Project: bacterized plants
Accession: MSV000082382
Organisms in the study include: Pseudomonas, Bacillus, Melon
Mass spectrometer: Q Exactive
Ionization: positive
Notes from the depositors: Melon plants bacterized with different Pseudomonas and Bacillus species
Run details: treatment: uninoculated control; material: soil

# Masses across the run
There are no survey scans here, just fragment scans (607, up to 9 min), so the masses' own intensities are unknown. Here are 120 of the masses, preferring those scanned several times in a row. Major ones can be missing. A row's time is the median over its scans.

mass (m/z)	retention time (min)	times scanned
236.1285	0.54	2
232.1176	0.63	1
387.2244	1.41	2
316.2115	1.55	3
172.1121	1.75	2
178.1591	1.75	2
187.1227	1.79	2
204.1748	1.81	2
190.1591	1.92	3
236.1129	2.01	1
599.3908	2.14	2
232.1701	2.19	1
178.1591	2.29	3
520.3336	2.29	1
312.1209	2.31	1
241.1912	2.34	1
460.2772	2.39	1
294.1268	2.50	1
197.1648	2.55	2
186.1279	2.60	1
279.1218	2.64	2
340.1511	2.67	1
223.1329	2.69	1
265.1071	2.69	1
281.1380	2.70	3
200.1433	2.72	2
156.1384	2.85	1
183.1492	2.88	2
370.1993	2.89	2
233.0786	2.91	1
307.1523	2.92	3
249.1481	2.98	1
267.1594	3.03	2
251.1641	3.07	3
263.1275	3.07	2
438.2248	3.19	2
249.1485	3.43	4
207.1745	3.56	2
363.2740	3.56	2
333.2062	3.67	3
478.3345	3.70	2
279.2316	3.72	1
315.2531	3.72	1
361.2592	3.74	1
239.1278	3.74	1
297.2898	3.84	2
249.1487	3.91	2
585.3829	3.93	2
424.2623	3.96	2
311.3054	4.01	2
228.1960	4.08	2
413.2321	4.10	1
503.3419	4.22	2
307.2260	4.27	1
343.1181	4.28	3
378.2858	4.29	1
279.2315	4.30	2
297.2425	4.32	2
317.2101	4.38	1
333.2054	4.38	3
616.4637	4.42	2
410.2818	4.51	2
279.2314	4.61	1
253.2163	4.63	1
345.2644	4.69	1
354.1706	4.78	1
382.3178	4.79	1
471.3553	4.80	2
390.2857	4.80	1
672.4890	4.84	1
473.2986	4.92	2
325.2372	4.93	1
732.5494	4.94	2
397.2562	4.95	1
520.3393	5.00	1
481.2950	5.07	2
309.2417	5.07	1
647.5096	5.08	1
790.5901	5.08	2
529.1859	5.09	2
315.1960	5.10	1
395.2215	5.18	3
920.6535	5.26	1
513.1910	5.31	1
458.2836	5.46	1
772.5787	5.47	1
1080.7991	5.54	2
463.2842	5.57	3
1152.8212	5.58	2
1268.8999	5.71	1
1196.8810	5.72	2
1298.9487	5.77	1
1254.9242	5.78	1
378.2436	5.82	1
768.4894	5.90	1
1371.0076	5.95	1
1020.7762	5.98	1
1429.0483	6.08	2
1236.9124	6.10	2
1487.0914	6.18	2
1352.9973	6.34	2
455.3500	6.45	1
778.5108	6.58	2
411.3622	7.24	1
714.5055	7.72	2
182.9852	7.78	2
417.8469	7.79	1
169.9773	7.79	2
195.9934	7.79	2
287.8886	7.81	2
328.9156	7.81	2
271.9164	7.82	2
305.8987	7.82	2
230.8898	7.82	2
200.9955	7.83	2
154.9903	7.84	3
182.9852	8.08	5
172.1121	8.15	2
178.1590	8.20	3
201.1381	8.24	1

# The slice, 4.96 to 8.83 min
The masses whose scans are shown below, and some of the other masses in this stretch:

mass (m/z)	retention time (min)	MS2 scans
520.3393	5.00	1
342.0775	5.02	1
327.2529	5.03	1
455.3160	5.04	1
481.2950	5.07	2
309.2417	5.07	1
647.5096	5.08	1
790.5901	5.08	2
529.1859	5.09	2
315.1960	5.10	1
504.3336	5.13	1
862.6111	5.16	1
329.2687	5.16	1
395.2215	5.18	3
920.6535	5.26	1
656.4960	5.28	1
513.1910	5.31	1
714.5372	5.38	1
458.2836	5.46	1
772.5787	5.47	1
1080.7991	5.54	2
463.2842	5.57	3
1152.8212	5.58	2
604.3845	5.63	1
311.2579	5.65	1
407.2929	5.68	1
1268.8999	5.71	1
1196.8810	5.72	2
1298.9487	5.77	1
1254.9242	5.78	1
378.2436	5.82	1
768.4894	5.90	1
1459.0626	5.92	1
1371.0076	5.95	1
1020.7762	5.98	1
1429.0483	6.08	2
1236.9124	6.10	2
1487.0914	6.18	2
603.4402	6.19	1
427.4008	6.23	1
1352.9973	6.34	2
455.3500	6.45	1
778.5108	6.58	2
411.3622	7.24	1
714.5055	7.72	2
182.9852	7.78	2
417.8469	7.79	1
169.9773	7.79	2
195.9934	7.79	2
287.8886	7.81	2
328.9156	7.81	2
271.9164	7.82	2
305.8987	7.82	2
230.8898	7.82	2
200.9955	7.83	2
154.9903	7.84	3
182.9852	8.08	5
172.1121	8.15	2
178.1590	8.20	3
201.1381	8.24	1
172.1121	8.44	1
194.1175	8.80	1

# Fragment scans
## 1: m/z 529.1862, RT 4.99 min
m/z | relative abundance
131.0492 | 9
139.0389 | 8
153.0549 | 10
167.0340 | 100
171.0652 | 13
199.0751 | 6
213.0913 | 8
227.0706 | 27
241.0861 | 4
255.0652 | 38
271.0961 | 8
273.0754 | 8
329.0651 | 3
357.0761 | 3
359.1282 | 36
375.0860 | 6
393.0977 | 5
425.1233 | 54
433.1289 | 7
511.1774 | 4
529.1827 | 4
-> Likely formula C31H28O8 ([M+H]+, ion C31H29O8+). Confidence 0.95.
Peak assignments:
529.1827 precursor
511.1774 C31H27O7+ loss of H2O
433.1289 C25H21O7+ loss of C6H8O
425.1233 C23H21O8+
393.0977 C22H17O7+
375.0860 C22H15O6+
359.1282 C23H19O4+
273.0754 C15H13O5+
271.0961 C16H15O4+
255.0652 C15H11O4+
241.0861 C15H13O3+
227.0706 C14H11O3+
213.0913 C14H13O2+
199.0751 C13H11O2+
171.0652 C8H11O4+
167.0340 C8H7O4+
153.0549 C8H9O3+
139.0389 C7H7O3+
131.0492 C9H7O+

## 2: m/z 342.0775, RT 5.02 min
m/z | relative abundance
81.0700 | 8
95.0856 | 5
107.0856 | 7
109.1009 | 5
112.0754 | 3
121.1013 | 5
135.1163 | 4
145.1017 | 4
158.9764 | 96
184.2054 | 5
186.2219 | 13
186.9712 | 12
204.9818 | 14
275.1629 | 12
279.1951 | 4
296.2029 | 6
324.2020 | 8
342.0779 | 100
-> Likely Propiconazole, CCCC1COC(Cn2cncn2)(c2ccc(Cl)cc2Cl)O1 (C15H17Cl2N3O2, [M+H]+). Confidence 0.87.
Chance of each structure for C15H17Cl2N3O2 [M+H]+:
Propiconazole, CCCC1COC(Cn2cncn2)(c2ccc(Cl)cc2Cl)O1: 0.87
other: 0.13
Peak assignments:
342.0779 precursor
204.9818 C8H7Cl2O2+
186.9712 C8H5Cl2O+
158.9764 C7H5Cl2+
145.1017 C11H13+
121.1013 C9H13+
109.1009 C8H13+
107.0856 C8H11+
95.0856 C7H11+
81.0700 C6H9+

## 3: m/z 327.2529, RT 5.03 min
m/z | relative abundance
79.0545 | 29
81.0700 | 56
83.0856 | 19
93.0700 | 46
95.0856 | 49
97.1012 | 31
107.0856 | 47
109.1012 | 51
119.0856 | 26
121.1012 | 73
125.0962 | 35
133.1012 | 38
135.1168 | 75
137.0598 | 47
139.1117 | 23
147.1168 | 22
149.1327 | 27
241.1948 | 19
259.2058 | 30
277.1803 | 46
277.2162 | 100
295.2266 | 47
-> Composition C19H35O4+; not identified further. Confidence 1.00.
Peak assignments:
295.2266 C18H31O3+ loss of CH4O
277.2162 C18H29O2+
259.2058 C18H27O+
241.1948 C18H25+
149.1327 C11H17+
147.1168 C11H15+
139.1117 C9H15O+
137.0598 C8H9O2+
135.1168 C10H15+
133.1012 C10H13+
125.0962 C8H13O+
121.1012 C9H13+
119.0856 C9H11+
109.1012 C8H13+
107.0856 C8H11+
97.1012 C7H13+
95.0856 C7H11+
93.0700 C7H9+
83.0856 C6H11+
81.0700 C6H9+
79.0545 C6H7+

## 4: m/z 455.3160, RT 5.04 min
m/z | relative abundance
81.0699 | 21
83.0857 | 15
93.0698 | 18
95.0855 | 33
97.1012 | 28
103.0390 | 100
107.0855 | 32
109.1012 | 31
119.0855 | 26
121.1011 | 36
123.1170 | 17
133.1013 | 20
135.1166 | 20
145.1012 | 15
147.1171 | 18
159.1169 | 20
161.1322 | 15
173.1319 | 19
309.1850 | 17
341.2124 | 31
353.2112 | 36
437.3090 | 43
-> Composition C29H43O4+; not identified further. Confidence 0.99.
Peak assignments:
353.2112 C23H29O3+
341.2124 C22H29O3+
309.1850 C21H25O2+
173.1319 C13H17+
161.1322 C12H17+
159.1169 C12H15+
147.1171 C11H15+
145.1012 C11H13+
135.1166 C10H15+
133.1013 C10H13+
123.1170 C9H15+
121.1011 C9H13+
119.0855 C9H11+
109.1012 C8H13+
107.0855 C8H11+
103.0390 C4H7O3+
97.1012 C7H13+
95.0855 C7H11+
93.0698 C7H9+
83.0857 C6H11+
81.0699 C6H9+

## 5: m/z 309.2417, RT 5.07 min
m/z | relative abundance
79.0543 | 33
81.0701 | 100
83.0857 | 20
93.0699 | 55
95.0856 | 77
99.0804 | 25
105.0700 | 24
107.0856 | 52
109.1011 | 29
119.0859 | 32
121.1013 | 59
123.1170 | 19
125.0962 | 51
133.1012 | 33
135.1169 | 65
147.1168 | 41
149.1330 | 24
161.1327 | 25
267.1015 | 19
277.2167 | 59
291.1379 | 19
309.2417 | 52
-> Composition C19H33O3+; not identified further. Confidence 1.00.
Peak assignments:
309.2417 precursor
277.2167 C18H29O2+ loss of CH4O
161.1327 C12H17+
149.1330 C11H17+
147.1168 C11H15+
135.1169 C10H15+
133.1012 C10H13+
125.0962 C8H13O+
123.1170 C9H15+
121.1013 C9H13+
119.0859 C9H11+
109.1011 C8H13+
107.0856 C8H11+
105.0700 C8H9+
99.0804 C6H11O+
95.0856 C7H11+
93.0699 C7H9+
83.0857 C6H11+
81.0701 C6H9+
79.0543 C6H7+

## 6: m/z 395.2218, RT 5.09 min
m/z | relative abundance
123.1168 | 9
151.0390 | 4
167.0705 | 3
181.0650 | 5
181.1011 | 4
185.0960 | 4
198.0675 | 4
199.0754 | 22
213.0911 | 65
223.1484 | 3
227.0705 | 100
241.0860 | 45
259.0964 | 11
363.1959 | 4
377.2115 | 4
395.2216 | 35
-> Composition C25H31O4+; not identified further. Confidence 0.99.
Peak assignments:
395.2216 precursor
377.2115 C25H29O3+ loss of H2O
259.0964 C15H15O4+
241.0860 C15H13O3+
227.0705 C14H11O3+
213.0911 C14H13O2+
199.0754 C13H11O2+
181.0650 C13H9O+
151.0390 C8H7O3+
123.1168 C9H15+

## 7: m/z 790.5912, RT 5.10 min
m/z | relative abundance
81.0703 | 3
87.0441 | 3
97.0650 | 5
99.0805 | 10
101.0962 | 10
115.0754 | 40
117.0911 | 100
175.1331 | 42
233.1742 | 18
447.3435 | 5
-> Likely CC(O)COC(C)COC(C)COC(C)COC(C)COC(C)COC(C)COC(C)COC(C)COC(C)COC(C)COC(C)COC(C)CO (C39H80O14, [M+NH4]+). Confidence 0.76.
Chance of each structure for C39H80O14 [M+NH4]+:
CC(O)COC(C)COC(C)COC(C)COC(C)COC(C)COC(C)COC(C)COC(C)COC(C)COC(C)COC(C)COC(C)CO: 0.76
other: 0.24
Peak assignments:
233.1742 C12H25O4+
175.1331 C9H19O3+
117.0911 C6H13O2+
115.0754 C6H11O2+
101.0962 C6H13O+
99.0805 C6H11O+
97.0650 C6H9O+

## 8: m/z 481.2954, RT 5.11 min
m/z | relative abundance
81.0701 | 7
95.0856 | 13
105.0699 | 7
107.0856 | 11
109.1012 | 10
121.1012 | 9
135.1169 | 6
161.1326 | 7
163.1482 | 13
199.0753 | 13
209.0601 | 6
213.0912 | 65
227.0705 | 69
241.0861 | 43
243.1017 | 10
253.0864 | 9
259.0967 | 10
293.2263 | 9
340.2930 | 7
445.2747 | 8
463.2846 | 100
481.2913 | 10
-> Composition C30H41O5+; not identified further. Confidence 0.99.
Peak assignments:
481.2913 precursor
463.2846 C30H39O4+ loss of H2O
445.2747 C30H37O3+ loss of 2 H2O
293.2263 C22H29+
259.0967 C15H15O4+
253.0864 C16H13O3+
243.1017 C15H15O3+
241.0861 C15H13O3+
227.0705 C14H11O3+
213.0912 C14H13O2+
209.0601 C14H9O2+
199.0753 C13H11O2+
163.1482 C12H19+
161.1326 C12H17+
135.1169 C10H15+
121.1012 C9H13+
109.1012 C8H13+
107.0856 C8H11+
105.0699 C8H9+
95.0856 C7H11+
81.0701 C6H9+

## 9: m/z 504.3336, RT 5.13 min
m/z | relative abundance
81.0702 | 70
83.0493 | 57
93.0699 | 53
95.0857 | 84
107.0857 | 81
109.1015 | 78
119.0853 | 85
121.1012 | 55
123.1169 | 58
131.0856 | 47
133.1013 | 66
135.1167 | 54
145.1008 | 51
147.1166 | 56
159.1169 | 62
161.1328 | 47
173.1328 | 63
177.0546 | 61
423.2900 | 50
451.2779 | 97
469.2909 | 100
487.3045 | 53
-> Low-mass fragments fit 173.1328 C13H17+, 161.1328 C12H17+, 159.1169 C12H15+, 147.1166 C11H15+, 145.1008 C11H13+, 135.1167 C10H15+, 133.1013 C10H13+, 131.0856 C10H11+, 123.1169 C9H15+, 121.1012 C9H13+, 119.0853 C9H11+, 109.1015 C8H13+, 107.0857 C8H11+, 95.0857 C7H11+, 93.0699 C7H9+, 81.0702 C6H9+.

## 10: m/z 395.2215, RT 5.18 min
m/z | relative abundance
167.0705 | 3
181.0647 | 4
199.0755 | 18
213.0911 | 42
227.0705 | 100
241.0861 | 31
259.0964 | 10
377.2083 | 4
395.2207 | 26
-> Composition C25H31O4+; not identified further. Confidence 0.99.
Peak assignments:
395.2207 precursor
259.0964 C15H15O4+
241.0861 C15H13O3+
227.0705 C14H11O3+
213.0911 C14H13O2+
199.0755 C13H11O2+
181.0647 C13H9O+

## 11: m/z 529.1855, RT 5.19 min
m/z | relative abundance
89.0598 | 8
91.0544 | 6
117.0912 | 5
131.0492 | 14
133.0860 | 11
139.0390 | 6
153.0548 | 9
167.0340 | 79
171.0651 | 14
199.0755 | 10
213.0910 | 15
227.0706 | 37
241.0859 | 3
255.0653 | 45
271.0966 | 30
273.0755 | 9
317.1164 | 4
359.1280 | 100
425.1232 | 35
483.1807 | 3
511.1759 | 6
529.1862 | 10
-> Likely formula C31H28O8 ([M+H]+, ion C31H29O8+). Confidence 0.95.
Peak assignments:
529.1862 precursor
511.1759 C31H27O7+ loss of H2O
425.1232 C23H21O8+
359.1280 C23H19O4+
273.0755 C15H13O5+
271.0966 C16H15O4+
255.0653 C15H11O4+
227.0706 C14H11O3+
213.0910 C14H13O2+
199.0755 C13H11O2+
171.0651 C8H11O4+
167.0340 C8H7O4+
153.0548 C8H9O3+
139.0390 C7H7O3+
131.0492 C9H7O+
117.0912 C6H13O2+
91.0544 C7H7+

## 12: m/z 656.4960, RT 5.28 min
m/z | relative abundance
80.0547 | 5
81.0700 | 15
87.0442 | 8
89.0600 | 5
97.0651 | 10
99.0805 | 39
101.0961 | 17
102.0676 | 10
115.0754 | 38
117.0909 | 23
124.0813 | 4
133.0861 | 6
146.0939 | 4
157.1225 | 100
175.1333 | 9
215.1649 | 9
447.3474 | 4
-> Likely formula C33H66O11 ([M+NH4]+, ion C33H70NO11+). Confidence 0.86.
Chance of each structure for C33H66O11 [M+NH4]+:
C=CCOCC(C)OCC(C)OCC(C)OCC(C)OCC(C)OCC(C)OCC(C)OCC(C)OCC(C)OCC(C)O (in silico): 0.15
C=CCOC(C)COC(C)COC(C)COC(C)COC(C)COC(C)COC(C)COC(C)COC(C)COC(C)CO (in silico): 0.05
other: 0.80
Peak assignments:
215.1649 C12H23O3+
175.1333 C9H19O3+
157.1225 C9H17O2+
133.0861 C6H13O3+
117.0909 C6H13O2+
115.0754 C6H11O2+
101.0961 C6H13O+
99.0805 C6H11O+
97.0651 C6H9O+
89.0600 C4H9O2+
87.0442 C4H7O2+
81.0700 C6H9+

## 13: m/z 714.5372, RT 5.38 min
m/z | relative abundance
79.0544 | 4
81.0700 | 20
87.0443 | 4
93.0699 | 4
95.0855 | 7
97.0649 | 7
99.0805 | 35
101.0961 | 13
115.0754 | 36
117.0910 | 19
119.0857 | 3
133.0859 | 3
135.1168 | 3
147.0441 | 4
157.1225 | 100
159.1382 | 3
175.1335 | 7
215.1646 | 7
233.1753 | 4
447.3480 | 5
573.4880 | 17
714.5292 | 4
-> Tentative composition C36H76NO12+. Confidence 0.69.
Chance of each structure for C36H72O12 [M+NH4]+:
C=CCOCC(C)OCC(C)OCC(C)OCC(C)OCC(C)OCC(C)OCC(C)OCC(C)OCC(C)OCC(C)OCC(C)O (in silico): 0.17
other: 0.83
Peak assignments:
714.5292 precursor
215.1646 C12H23O3+
175.1335 C9H19O3+
157.1225 C9H17O2+
147.0441 C9H7O2+
117.0910 C6H13O2+
115.0754 C6H11O2+
101.0961 C6H13O+
99.0805 C6H11O+
97.0649 C6H9O+
95.0855 C7H11+
81.0700 C6H9+
79.0544 C6H7+

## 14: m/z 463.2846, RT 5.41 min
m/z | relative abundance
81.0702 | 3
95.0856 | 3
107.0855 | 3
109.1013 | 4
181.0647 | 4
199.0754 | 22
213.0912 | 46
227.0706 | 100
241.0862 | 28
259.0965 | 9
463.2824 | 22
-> Ranked ion formulas (unconfirmed): C30H39O4+ 0.68. The first would be C30H38O4 as [M+H]+. Under C30H39O4+: assigned ions: 259.0965 C15H15O4+, 241.0862 C15H13O3+, 227.0706 C14H11O3+, 213.0912 C14H13O2+, 199.0754 C13H11O2+, 181.0647 C13H9O+.

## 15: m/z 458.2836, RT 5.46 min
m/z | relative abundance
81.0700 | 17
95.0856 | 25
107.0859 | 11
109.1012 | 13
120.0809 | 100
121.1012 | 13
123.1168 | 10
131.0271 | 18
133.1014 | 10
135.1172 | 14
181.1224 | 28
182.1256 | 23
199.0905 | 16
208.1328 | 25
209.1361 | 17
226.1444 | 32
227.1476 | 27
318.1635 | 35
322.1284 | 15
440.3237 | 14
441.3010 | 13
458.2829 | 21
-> Low-mass fragments fit 135.1172 C10H15+, 133.1014 C10H13+, 123.1168 C9H15+, 121.1012 C9H13+, 120.0809 C8H10N+, 109.1012 C8H13+, 107.0859 C8H11+, 95.0856 C7H11+, 81.0700 C6H9+. Often a marker: 120.0809 (phenylalanine immonium); isomers are possible.

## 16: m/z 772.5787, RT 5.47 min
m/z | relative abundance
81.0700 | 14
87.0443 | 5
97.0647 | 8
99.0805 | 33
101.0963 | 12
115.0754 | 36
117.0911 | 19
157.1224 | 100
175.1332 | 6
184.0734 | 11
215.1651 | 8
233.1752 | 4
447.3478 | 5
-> Tentative composition C39H82NO13+. Confidence 0.53.
Chance of each structure for C39H78O13 [M+NH4]+:
C=CCOCC(C)OCC(C)OCC(C)OCC(C)OCC(C)OCC(C)OCC(C)OCC(C)OCC(C)OCC(C)OCC(C)OCC(C)O (in silico): 0.09
C=CCOC(C)COC(C)COC(C)COC(C)COC(C)COC(C)COC(C)COC(C)COC(C)COC(C)COC(C)COC(C)CO (in silico): 0.04
other: 0.87
Peak assignments:
215.1651 C12H23O3+
175.1332 C9H19O3+
157.1224 C9H17O2+
117.0911 C6H13O2+
115.0754 C6H11O2+
101.0963 C6H13O+
99.0805 C6H11O+
97.0647 C6H9O+
87.0443 C4H7O2+
81.0700 C6H9+

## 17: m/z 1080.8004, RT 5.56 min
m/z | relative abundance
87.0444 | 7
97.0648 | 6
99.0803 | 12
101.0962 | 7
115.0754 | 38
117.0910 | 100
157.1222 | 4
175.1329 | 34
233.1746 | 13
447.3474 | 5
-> [M+NH4]+ of C54H110O19; best candidate, uncertain: CC(O)COC(C)COC(C)COC(C)COC(C)COC(C)COC(C)COC(C)COC(C)COC(C)COC(C)COC(C)COC(C)COC(C)COC(C)COC(C)COC(C)COC(C)CO. Confidence 0.64. Likely class: Organooxygen compounds.
Chance of each structure for C54H110O19 [M+NH4]+:
CC(O)COC(C)COC(C)COC(C)COC(C)COC(C)COC(C)COC(C)COC(C)COC(C)COC(C)COC(C)COC(C)COC(C)COC(C)COC(C)COC(C)COC(C)CO: 0.64
other: 0.36
Peak assignments:
447.3474 C28H47O4+
233.1746 C12H25O4+
175.1329 C9H19O3+
157.1222 C9H17O2+
117.0910 C6H13O2+
115.0754 C6H11O2+
101.0962 C6H13O+
99.0803 C6H11O+
97.0648 C6H9O+
87.0444 C4H7O2+

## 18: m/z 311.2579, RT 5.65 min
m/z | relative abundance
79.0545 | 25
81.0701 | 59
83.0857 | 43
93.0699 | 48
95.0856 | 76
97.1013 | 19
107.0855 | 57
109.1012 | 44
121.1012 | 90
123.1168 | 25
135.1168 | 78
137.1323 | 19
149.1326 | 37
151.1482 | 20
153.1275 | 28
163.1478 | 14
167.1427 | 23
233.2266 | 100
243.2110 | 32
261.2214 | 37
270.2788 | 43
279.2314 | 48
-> Composition C19H35O3+; not identified further. Confidence 1.00.
Peak assignments:
279.2314 C18H31O2+ loss of CH4O
261.2214 C18H29O+
243.2110 C18H27+
233.2266 C17H29+ loss of C2H6O3
167.1427 C11H19O+
163.1478 C12H19+
153.1275 C10H17O+
151.1482 C11H19+
149.1326 C11H17+
137.1323 C10H17+
135.1168 C10H15+
123.1168 C9H15+
121.1012 C9H13+
109.1012 C8H13+
107.0855 C8H11+
97.1013 C7H13+
95.0856 C7H11+
93.0699 C7H9+
83.0857 C6H11+
81.0701 C6H9+
79.0545 C6H7+

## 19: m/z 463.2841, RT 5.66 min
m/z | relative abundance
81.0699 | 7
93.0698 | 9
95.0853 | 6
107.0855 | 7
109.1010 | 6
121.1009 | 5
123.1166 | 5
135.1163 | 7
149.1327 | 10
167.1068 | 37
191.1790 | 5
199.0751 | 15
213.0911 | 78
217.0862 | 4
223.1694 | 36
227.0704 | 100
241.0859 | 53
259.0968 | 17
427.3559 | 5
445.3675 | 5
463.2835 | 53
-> Ranked ion formulas (unconfirmed): C30H39O4+ 0.77; C22H43N2O6S+ 0.20. The first would be C30H38O4 as [M+H]+. Under C30H39O4+: assigned ions: 259.0968 C15H15O4+, 241.0859 C15H13O3+, 227.0704 C14H11O3+, 223.1694 C14H23O2+, 217.0862 C13H13O3+, 213.0911 C14H13O2+, 199.0751 C13H11O2+, 191.1790 C14H23+, 167.1068 C10H15O2+, 149.1327 C11H17+, 135.1163 C10H15+, 123.1166 C9H15+, 121.1009 C9H13+, 109.1010 C8H13+, 107.0855 C8H11+, 95.0853 C7H11+, 93.0698 C7H9+, 81.0699 C6H9+.

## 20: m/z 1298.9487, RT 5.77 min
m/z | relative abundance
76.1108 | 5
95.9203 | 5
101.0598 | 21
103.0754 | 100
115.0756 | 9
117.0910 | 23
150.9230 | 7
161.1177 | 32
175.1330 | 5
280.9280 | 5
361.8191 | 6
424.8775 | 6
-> Low-mass fragments fit 161.1177 C8H17O3+, 115.0756 C6H11O2+.

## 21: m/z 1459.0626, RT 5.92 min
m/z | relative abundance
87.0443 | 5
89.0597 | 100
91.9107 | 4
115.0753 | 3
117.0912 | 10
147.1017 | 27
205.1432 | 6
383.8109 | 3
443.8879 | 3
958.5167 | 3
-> Low-mass fragments fit 89.0597 C4H9O2+, 87.0443 C4H7O2+. Often a marker: 89.0597 (polyethylene glycol unit); isomers are possible.

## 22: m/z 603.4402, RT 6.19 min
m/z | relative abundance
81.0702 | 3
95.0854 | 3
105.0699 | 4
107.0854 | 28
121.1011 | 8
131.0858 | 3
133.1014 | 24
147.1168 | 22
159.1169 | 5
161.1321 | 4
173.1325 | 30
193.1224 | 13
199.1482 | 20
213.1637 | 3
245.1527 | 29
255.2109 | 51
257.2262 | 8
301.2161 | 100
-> Ranked ion formulas (unconfirmed): C40H59O4+ 0.62; C33H64O7P+ 0.27. The first would be C40H58O4 as [M+H]+. Under C40H59O4+: fragments: 301.2161 C20H29O2+, 257.2262 C19H29+, 255.2109 C19H27+, 245.1527 C16H21O2+, 199.1482 C15H19+, 193.1224 C12H17O2+, 173.1325 C13H17+, 161.1321 C12H17+, 159.1169 C12H15+, 147.1168 C11H15+, 133.1014 C10H13+, 121.1011 C9H13+, 107.0854 C8H11+, 105.0699 C8H9+.

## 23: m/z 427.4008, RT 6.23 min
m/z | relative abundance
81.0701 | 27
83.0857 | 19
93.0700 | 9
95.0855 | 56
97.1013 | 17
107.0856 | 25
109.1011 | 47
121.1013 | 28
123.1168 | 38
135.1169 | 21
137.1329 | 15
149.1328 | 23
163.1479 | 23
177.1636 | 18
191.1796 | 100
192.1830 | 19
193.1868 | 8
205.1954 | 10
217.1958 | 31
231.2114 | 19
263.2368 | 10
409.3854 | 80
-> Low-mass fragments fit 163.1479 C12H19+, 149.1328 C11H17+, 137.1329 C10H17+, 135.1169 C10H15+, 123.1168 C9H15+, 121.1013 C9H13+, 109.1011 C8H13+, 107.0856 C8H11+, 97.1013 C7H13+, 95.0855 C7H11+, 93.0700 C7H9+, 83.0857 C6H11+, 81.0701 C6H9+.

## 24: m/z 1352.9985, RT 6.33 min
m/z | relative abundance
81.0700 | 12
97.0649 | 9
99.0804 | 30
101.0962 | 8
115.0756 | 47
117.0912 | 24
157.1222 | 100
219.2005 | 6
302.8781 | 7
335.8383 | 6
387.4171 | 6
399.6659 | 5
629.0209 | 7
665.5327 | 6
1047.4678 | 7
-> Low-mass fragments fit 115.0756 C6H11O2+, 81.0700 C6H9+.

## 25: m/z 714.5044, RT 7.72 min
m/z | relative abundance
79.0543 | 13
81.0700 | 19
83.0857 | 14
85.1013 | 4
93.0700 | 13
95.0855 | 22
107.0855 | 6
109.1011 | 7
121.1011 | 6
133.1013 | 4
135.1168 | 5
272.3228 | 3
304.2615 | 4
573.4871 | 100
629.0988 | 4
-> PE 34:3, C39H72NO8P, [M+H]+; phosphatidylethanolamine by its class-specific fragments.
Peak assignments:
573.4871 C37H65O4+
135.1168 C10H15+
133.1013 C10H13+
121.1011 C9H13+
109.1011 C8H13+
107.0855 C8H11+
95.0855 C7H11+
93.0700 C7H9+
83.0857 C6H11+
81.0700 C6H9+
79.0543 C6H7+

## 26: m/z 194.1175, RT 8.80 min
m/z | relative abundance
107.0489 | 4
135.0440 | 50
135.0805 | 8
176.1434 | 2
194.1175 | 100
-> Composition C11H16NO2+; not identified further. Confidence 1.00.
Peak assignments:
194.1175 precursor
135.0805 C9H11O+ loss of C2H5NO
135.0440 C8H7O2+ loss of C3H9N
107.0489 C7H7O+ loss of C4H9NO

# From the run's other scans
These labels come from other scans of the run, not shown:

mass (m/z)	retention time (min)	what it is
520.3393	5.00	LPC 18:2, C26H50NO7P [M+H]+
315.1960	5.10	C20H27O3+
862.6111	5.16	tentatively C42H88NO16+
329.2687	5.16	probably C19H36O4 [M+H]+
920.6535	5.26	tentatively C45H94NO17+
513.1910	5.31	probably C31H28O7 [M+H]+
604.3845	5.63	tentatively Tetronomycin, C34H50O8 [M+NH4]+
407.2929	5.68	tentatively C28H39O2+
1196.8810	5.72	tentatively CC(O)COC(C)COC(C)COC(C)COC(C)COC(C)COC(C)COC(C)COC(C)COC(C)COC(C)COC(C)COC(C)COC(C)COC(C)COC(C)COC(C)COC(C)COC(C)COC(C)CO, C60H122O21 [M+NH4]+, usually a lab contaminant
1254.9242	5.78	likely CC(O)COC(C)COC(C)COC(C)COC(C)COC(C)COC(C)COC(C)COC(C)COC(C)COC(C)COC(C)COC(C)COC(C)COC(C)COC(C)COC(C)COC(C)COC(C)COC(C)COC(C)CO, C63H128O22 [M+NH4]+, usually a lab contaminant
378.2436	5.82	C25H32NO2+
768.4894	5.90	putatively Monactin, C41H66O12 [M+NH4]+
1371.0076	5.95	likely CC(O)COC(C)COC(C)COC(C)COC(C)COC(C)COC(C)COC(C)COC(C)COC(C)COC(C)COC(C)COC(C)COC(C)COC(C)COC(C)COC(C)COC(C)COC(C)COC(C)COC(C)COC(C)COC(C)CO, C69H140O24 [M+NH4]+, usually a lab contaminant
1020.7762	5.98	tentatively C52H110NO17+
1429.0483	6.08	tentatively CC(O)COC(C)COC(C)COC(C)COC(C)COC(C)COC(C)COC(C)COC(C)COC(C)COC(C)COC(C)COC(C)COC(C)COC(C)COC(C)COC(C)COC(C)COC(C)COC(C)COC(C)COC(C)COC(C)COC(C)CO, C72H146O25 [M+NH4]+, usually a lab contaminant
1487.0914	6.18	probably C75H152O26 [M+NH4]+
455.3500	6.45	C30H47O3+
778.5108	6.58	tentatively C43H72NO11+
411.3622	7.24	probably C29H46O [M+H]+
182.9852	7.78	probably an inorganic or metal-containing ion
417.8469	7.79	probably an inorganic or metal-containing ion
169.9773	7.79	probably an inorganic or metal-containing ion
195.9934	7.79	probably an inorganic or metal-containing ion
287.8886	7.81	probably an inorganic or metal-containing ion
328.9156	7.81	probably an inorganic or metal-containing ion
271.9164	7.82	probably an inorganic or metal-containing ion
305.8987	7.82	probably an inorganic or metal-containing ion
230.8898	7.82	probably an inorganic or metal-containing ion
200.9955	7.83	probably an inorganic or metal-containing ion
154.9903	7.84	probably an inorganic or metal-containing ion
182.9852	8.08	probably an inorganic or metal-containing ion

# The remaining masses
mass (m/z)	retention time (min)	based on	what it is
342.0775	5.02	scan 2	likely Propiconazole, C15H17Cl2N3O2 [M+H]+
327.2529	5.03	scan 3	C19H35O4+
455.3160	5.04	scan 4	C29H43O4+
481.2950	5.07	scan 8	C30H41O5+
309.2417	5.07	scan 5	C19H33O3+
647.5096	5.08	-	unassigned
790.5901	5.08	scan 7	likely CC(O)COC(C)COC(C)COC(C)COC(C)COC(C)COC(C)COC(C)COC(C)COC(C)COC(C)COC(C)COC(C)CO, C39H80O14 [M+NH4]+, usually a lab contaminant
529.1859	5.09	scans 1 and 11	probably C31H28O8 [M+H]+
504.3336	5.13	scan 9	unassigned
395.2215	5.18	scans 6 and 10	C25H31O4+
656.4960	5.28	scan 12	probably C33H66O11 [M+NH4]+
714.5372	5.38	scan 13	tentatively C36H76NO12+
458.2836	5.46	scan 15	unassigned
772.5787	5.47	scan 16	tentatively C39H82NO13+
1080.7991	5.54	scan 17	tentatively CC(O)COC(C)COC(C)COC(C)COC(C)COC(C)COC(C)COC(C)COC(C)COC(C)COC(C)COC(C)COC(C)COC(C)COC(C)COC(C)COC(C)COC(C)CO, C54H110O19 [M+NH4]+, usually a lab contaminant
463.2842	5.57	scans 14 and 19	unassigned
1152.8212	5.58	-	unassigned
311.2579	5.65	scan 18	C19H35O3+
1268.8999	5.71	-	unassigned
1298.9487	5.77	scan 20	unassigned
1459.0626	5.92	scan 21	unassigned
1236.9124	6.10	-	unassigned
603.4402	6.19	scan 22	unassigned
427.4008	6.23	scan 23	unassigned
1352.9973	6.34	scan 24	unassigned
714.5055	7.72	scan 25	PE 34:3, C39H72NO8P [M+H]+
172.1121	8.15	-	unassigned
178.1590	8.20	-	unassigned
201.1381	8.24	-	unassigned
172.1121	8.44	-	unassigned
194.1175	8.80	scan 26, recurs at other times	C11H16NO2+ (perhaps background, or a peak's tail)